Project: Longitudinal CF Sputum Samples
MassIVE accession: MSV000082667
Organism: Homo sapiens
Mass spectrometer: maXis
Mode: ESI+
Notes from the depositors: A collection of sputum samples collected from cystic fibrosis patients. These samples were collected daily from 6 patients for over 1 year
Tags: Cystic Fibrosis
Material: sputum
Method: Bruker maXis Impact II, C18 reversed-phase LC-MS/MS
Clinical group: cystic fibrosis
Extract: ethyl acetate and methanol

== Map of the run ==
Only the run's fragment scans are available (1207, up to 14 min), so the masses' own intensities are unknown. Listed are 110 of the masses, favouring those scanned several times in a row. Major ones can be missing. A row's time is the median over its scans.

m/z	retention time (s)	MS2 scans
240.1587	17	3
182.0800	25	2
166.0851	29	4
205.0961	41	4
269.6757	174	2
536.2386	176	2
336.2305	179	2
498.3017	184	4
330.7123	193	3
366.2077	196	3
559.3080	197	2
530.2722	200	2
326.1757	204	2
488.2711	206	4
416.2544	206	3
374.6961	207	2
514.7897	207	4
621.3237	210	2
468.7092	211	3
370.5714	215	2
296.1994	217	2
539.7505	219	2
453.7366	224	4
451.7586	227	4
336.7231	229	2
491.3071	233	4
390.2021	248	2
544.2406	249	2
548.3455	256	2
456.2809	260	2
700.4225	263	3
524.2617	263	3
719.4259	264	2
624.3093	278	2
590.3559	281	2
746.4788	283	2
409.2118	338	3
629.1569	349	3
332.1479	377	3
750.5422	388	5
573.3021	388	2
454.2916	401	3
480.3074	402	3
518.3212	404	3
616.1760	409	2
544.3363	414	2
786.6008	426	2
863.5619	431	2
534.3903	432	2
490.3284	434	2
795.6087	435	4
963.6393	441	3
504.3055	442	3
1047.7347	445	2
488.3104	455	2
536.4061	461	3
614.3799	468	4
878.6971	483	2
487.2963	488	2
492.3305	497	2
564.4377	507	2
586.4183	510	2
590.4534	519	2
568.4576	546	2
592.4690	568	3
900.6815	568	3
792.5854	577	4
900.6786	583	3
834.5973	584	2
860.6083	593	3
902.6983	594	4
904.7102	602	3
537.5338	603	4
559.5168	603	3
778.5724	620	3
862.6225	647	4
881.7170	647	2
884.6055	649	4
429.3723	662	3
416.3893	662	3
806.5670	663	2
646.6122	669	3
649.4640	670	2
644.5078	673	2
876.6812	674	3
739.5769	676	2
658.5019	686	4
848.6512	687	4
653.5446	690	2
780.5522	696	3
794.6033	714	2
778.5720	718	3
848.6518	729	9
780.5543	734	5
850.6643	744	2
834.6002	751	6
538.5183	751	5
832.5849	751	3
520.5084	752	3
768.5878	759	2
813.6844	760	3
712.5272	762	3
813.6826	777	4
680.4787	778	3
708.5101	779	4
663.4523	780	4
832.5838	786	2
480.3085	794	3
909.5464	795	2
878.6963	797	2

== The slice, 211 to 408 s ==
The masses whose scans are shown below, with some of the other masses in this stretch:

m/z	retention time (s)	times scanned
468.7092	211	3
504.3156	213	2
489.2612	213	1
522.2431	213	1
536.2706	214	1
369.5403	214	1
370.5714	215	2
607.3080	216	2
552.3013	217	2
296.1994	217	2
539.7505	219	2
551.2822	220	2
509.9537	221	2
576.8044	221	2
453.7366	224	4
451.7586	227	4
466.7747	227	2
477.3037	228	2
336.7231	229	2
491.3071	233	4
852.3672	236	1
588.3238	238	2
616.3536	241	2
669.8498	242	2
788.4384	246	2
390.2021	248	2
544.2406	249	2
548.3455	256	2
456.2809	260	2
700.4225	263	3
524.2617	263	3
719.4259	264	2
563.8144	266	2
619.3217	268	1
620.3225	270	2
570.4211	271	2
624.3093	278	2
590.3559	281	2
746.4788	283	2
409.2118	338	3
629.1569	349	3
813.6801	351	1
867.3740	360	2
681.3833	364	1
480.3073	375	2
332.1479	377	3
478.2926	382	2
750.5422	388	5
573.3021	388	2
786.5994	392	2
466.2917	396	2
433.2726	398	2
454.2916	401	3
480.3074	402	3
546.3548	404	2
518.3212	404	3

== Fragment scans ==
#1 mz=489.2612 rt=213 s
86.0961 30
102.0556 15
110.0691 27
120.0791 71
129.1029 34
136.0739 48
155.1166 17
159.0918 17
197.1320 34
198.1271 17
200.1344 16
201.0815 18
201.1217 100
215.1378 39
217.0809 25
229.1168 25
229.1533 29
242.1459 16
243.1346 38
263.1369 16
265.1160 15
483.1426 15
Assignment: By mass alone: 155.1166 C8H15N2O+, 86.0961 C5H12N+. Commonly read as 86.0961 (leucine or isoleucine immonium), though other structures fit.

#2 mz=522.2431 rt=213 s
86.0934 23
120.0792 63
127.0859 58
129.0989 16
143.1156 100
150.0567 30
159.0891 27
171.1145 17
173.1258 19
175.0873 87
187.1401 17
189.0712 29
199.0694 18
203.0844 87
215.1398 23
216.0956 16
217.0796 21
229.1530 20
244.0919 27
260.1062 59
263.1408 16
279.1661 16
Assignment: Tentative composition C21H40N5O6S2+.
Peak formulas, by exact mass: 120.0792 C8H10N+; 127.0859 C6H11N2O+; 150.0567 C5H12NO2S+; 171.1145 C13H15+; 189.0712 C12H13S+; 199.0694 C8H11N2O4+; 203.0844 C16H11+; 215.1398 C13H17N3+•; 216.0956 C8H14N3O4+; 217.0796 C8H13N2O5+; 229.1530 C11H21N2O3+; 244.0919 C10H18N3S2+

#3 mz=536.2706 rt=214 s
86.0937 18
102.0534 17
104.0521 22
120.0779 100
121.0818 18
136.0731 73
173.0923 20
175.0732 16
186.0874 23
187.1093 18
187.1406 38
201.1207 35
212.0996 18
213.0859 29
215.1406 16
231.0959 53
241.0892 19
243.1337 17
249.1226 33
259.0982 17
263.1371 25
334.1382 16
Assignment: Tentative composition C25H38N5O8+. This scan alone may not settle the call.
Peak formulas, by exact mass: 102.0534 C4H8NO2+; 136.0731 C6H8N4+•; 173.0923 C10H11N3+•; 175.0732 C11H11O2+; 187.1093 C13H15O+; 213.0859 C9H13N2O4+; 215.1406 C15H19O+; 231.0959 C9H15N2O5+; 241.0892 C8H17O8+; 243.1337 C14H17N3O+•; 263.1371 C14H19N2O3+; 334.1382 C18H22O6+•

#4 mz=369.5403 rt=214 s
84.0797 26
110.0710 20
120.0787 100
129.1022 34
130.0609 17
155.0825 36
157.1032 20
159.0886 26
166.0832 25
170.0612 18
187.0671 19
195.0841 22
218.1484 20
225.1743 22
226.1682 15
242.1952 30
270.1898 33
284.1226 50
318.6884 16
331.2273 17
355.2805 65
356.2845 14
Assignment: By mass alone: 84.0797 C5H10N+. Commonly read as 84.0797 (lysine or pipecolate immonium), though other structures fit.

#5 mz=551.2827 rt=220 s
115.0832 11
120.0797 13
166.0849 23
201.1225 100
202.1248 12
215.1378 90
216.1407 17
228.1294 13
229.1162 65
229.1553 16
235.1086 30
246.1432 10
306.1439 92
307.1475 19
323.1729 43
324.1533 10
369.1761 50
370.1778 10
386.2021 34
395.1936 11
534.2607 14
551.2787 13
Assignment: Ion C25H39N6O8+, likely [M+H]+ of C25H38N6O8; structure open.
Peak formulas, by exact mass: 120.0797 C8H10N+; 166.0849 C9H12NO2+; 201.1225 C9H17N2O3+; 215.1378 C10H19N2O3+; 229.1162 C10H17N2O4+; 229.1553 C14H19N3+•; 235.1086 C15H13N3+•; 246.1432 C10H20N3O4+; 306.1439 C17H22O5+•; 323.1729 C20H23N2O2+; 324.1533 C15H22N3O5+; 395.1936 C23H27N2O4+; 551.2787 precursor

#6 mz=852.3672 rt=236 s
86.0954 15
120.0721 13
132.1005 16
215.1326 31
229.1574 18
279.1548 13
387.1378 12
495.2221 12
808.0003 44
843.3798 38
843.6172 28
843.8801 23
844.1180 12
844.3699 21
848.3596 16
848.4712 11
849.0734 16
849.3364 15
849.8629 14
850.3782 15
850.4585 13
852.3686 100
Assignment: By mass alone: 132.1005 C6H14NO2+, 86.0954 C5H12N+. Commonly read as 86.0954 (leucine or isoleucine immonium), though other structures fit.

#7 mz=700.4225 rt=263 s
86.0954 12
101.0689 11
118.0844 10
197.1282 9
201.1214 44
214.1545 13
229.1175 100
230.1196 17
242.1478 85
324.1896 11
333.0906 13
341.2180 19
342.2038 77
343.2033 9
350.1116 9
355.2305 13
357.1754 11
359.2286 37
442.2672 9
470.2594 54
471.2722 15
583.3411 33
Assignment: The ion is C32H58N7O10+. Likely class: Carboxylic acids and derivatives.
Peak formulas, by exact mass: 86.0954 C5H12N+; 118.0844 C5H12NO2+; 201.1214 C9H17N2O3+; 229.1175 C11H13N6+; 242.1478 C11H20N3O3+; 341.2180 C19H27N5O+•; 342.2038 C21H28NO3+; 470.2594 C23H38N2O8+•; 471.2722 C17H39N6O9+

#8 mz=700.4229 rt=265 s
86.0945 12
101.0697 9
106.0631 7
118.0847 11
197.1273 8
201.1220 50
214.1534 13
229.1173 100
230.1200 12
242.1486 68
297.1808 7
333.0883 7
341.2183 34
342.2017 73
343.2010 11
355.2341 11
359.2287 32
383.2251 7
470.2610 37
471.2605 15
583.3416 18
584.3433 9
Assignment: The ion is C32H58N7O10+. Likely class: Carboxylic acids and derivatives.
Peak formulas, by exact mass: 101.0697 C4H9N2O+; 118.0847 C5H12NO2+; 197.1273 C10H17N2O2+; 201.1220 C9H17N2O3+; 214.1534 C10H20N3O2+; 229.1173 C11H13N6+; 242.1486 C11H20N3O3+; 333.0883 C24H13O2+; 343.2010 C23H25N3+•; 355.2341 C22H31N2O2+

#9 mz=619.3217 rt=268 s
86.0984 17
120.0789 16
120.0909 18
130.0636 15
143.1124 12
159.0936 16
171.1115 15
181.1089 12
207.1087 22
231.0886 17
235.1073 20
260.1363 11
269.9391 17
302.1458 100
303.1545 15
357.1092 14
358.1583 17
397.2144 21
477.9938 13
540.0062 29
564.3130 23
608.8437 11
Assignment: By mass alone: 171.1115 C8H15N2O2+, 130.0636 C9H8N+.

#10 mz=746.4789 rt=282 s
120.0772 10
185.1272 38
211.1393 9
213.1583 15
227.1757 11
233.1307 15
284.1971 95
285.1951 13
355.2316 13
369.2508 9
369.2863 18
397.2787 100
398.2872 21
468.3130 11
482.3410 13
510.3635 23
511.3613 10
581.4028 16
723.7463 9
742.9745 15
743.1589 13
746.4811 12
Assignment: Ion C38H64N7O8+, likely [M+H]+ of C38H63N7O8; structure open. Likely class: Polypeptides.
Peak formulas, by exact mass: 185.1272 C9H17N2O2+; 213.1583 C11H21N2O2+; 233.1307 C18H17+; 284.1971 C17H24N4+•; 355.2316 C17H31N4O4+; 369.2508 C23H33N2O2+; 369.2863 C24H37N2O+; 468.3130 C23H42N5O5+; 510.3635 C31H48N3O3+; 746.4811 precursor

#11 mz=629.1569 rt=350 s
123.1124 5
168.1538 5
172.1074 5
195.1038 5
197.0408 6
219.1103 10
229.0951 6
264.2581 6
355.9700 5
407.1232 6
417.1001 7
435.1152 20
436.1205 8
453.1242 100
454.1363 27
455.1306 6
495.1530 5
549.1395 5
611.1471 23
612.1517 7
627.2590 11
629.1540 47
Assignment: Best formula C27H32BrF3N4O5 as [M+H]+; not identified further.
Peak formulas, by exact mass: 172.1074 C7H14N3O2+; 195.1038 C6H13F2N4O+; 197.0408 C7H8F3O3+; 219.1103 C12H15N2O2+; 229.0951 C13H13N2O2+; 629.1540 precursor

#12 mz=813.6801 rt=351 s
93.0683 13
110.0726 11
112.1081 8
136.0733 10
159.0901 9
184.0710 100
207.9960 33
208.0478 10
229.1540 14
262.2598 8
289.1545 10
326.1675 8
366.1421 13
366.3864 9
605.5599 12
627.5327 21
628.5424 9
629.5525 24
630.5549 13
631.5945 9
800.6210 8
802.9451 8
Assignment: Fragments are those of a sphingomyelin. Mass fits SM 42:2;O2, C47H93N2O6P, as [M+H]+.
Peak formulas, by exact mass: 93.0683 C7H9+; 159.0901 C10H11N2+; 289.1545 C14H26O4P+; 630.5549 C37H77NO4P+

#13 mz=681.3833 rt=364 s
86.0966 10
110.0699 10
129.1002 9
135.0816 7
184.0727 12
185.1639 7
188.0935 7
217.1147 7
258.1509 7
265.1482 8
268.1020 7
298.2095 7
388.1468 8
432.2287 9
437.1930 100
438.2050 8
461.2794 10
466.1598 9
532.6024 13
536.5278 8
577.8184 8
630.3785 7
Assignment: By mass alone: 110.0699 C5H8N3+.

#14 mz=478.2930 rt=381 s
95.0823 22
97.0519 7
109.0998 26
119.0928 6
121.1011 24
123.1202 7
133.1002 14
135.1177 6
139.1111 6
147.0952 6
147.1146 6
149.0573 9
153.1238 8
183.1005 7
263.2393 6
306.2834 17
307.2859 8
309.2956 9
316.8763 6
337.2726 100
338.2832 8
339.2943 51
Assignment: [M+H]+ of LPE 18:2, C23H44NO7P (rule-based lipid annotation).
Peak formulas, by exact mass: 109.0998 C8H13+; 121.1011 C9H13+; 133.1002 C10H13+; 139.1111 C9H15O+; 147.1146 C11H15+; 183.1005 C10H15O3+

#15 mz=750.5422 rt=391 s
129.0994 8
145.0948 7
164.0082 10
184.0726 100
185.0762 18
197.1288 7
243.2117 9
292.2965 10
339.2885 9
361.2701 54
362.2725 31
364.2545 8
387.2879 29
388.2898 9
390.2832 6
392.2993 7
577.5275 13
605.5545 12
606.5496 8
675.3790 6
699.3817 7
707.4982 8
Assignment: The ion is C43H77NO7P+. Likely class: Glycerophospholipids.
Peak formulas, by exact mass: 197.1288 C8H22O3P+; 292.2965 C20H38N+; 361.2701 C23H37O3+; 387.2879 C28H37N+•

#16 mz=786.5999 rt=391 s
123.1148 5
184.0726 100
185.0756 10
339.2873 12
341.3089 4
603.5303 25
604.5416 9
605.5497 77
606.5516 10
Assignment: Lipid: PC 36:2 (C44H84NO8P, [M+H]+).
Peak formulas, by exact mass: 123.1148 C9H15+; 339.2873 C21H39O3+; 603.5303 C39H71O4+; 604.5416 C42H70NO+; 605.5497 C42H71NO+•

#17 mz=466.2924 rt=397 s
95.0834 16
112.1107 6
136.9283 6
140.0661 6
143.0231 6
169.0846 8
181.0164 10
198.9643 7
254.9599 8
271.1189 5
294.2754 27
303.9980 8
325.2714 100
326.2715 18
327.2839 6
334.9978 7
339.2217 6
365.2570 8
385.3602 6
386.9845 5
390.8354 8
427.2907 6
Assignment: [M+H]+ of LPE 17:1, C22H44NO7P (rule-based lipid annotation).
Peak formulas, by exact mass: 112.1107 C7H14N+; 169.0846 C9H13O3+; 325.2714 C20H37O3+

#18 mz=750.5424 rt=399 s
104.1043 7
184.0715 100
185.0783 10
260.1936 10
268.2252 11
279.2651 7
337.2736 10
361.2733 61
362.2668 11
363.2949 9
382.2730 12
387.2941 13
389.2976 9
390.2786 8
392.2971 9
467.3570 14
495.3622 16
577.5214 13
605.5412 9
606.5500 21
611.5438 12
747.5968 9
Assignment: Tentative composition C43H77NO7P+. Likely class: Glycerophospholipids.
Peak formulas, by exact mass: 185.0783 C9H13O4+; 268.2252 C16H30NO2+; 279.2651 C19H35O+; 337.2736 C24H35N+•; 361.2733 C26H35N+•; 362.2668 C22H36NO3+

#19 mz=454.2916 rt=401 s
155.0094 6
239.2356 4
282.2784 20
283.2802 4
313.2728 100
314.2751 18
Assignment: Level 3: LPE 16:0 | C21H44NO7P | [M+H]+.
Peak formulas, by exact mass: 155.0094 C3H8O5P+; 239.2356 C16H31O+

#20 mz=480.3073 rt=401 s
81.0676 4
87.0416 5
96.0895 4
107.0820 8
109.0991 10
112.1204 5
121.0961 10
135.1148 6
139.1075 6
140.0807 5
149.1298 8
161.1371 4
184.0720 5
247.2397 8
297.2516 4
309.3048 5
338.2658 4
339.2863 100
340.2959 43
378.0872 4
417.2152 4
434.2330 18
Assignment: The ion is C23H47NO7P+. Likely class: Glycerophospholipids.
Peak formulas, by exact mass: 135.1148 C10H15+; 247.2397 C18H31+; 338.2658 C20H36NO3+; 339.2863 C21H39O3+

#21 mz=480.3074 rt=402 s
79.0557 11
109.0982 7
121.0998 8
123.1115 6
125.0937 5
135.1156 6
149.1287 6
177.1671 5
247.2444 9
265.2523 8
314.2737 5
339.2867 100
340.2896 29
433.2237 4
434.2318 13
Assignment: [M+H]+ of LPE 18:1, C23H46NO7P (rule-based lipid annotation).
Peak formulas, by exact mass: 121.0998 C9H13+; 135.1156 C10H15+; 339.2867 C21H39O3+

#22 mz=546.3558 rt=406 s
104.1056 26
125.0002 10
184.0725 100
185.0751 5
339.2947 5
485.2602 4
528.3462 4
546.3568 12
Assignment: LPC 20:3, C28H52NO7P, [M+H]+; lysophosphatidylcholine by its class-specific fragments.
Peak formulas, by exact mass: 104.1056 C5H14NO+; 546.3568 precursor

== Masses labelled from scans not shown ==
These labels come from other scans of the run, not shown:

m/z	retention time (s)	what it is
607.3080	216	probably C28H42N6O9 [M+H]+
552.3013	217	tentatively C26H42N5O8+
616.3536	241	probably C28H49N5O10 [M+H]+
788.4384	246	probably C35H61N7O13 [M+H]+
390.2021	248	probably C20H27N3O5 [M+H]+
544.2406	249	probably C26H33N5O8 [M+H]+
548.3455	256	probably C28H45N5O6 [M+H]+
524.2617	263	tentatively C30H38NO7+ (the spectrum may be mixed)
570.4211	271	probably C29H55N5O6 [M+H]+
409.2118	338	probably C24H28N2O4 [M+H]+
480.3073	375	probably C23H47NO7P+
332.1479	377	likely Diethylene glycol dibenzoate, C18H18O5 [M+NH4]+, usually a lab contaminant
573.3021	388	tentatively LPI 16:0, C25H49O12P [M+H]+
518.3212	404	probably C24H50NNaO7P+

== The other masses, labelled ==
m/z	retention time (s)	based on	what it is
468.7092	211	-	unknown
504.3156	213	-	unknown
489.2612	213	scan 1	unknown
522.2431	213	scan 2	tentatively C21H40N5O6S2+
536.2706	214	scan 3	tentatively C25H38N5O8+
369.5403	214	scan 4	unknown
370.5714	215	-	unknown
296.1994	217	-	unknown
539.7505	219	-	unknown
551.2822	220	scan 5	probably C25H38N6O8 [M+H]+
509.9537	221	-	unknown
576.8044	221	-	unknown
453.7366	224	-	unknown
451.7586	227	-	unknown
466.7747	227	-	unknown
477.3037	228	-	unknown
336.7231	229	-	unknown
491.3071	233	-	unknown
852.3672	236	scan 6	unknown
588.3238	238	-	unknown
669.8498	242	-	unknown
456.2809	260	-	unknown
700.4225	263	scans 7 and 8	C32H58N7O10+
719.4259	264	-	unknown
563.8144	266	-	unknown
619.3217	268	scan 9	unknown
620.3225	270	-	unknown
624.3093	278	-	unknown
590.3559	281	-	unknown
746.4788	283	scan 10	probably C38H63N7O8 [M+H]+
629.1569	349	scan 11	probably C27H32BrF3N4O5 [M+H]+
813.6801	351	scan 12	SM 42:2;O2, C47H93N2O6P [M+H]+
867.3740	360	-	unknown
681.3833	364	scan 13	unknown
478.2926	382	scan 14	LPE 18:2, C23H44NO7P [M+H]+
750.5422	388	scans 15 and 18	C43H77NO7P+
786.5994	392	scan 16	PC 36:2, C44H84NO8P [M+H]+
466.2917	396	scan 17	LPE 17:1, C22H44NO7P [M+H]+
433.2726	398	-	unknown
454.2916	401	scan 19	LPE 16:0, C21H44NO7P [M+H]+
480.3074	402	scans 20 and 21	LPE 18:1, C23H46NO7P [M+H]+
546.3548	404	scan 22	LPC 20:3, C28H52NO7P [M+H]+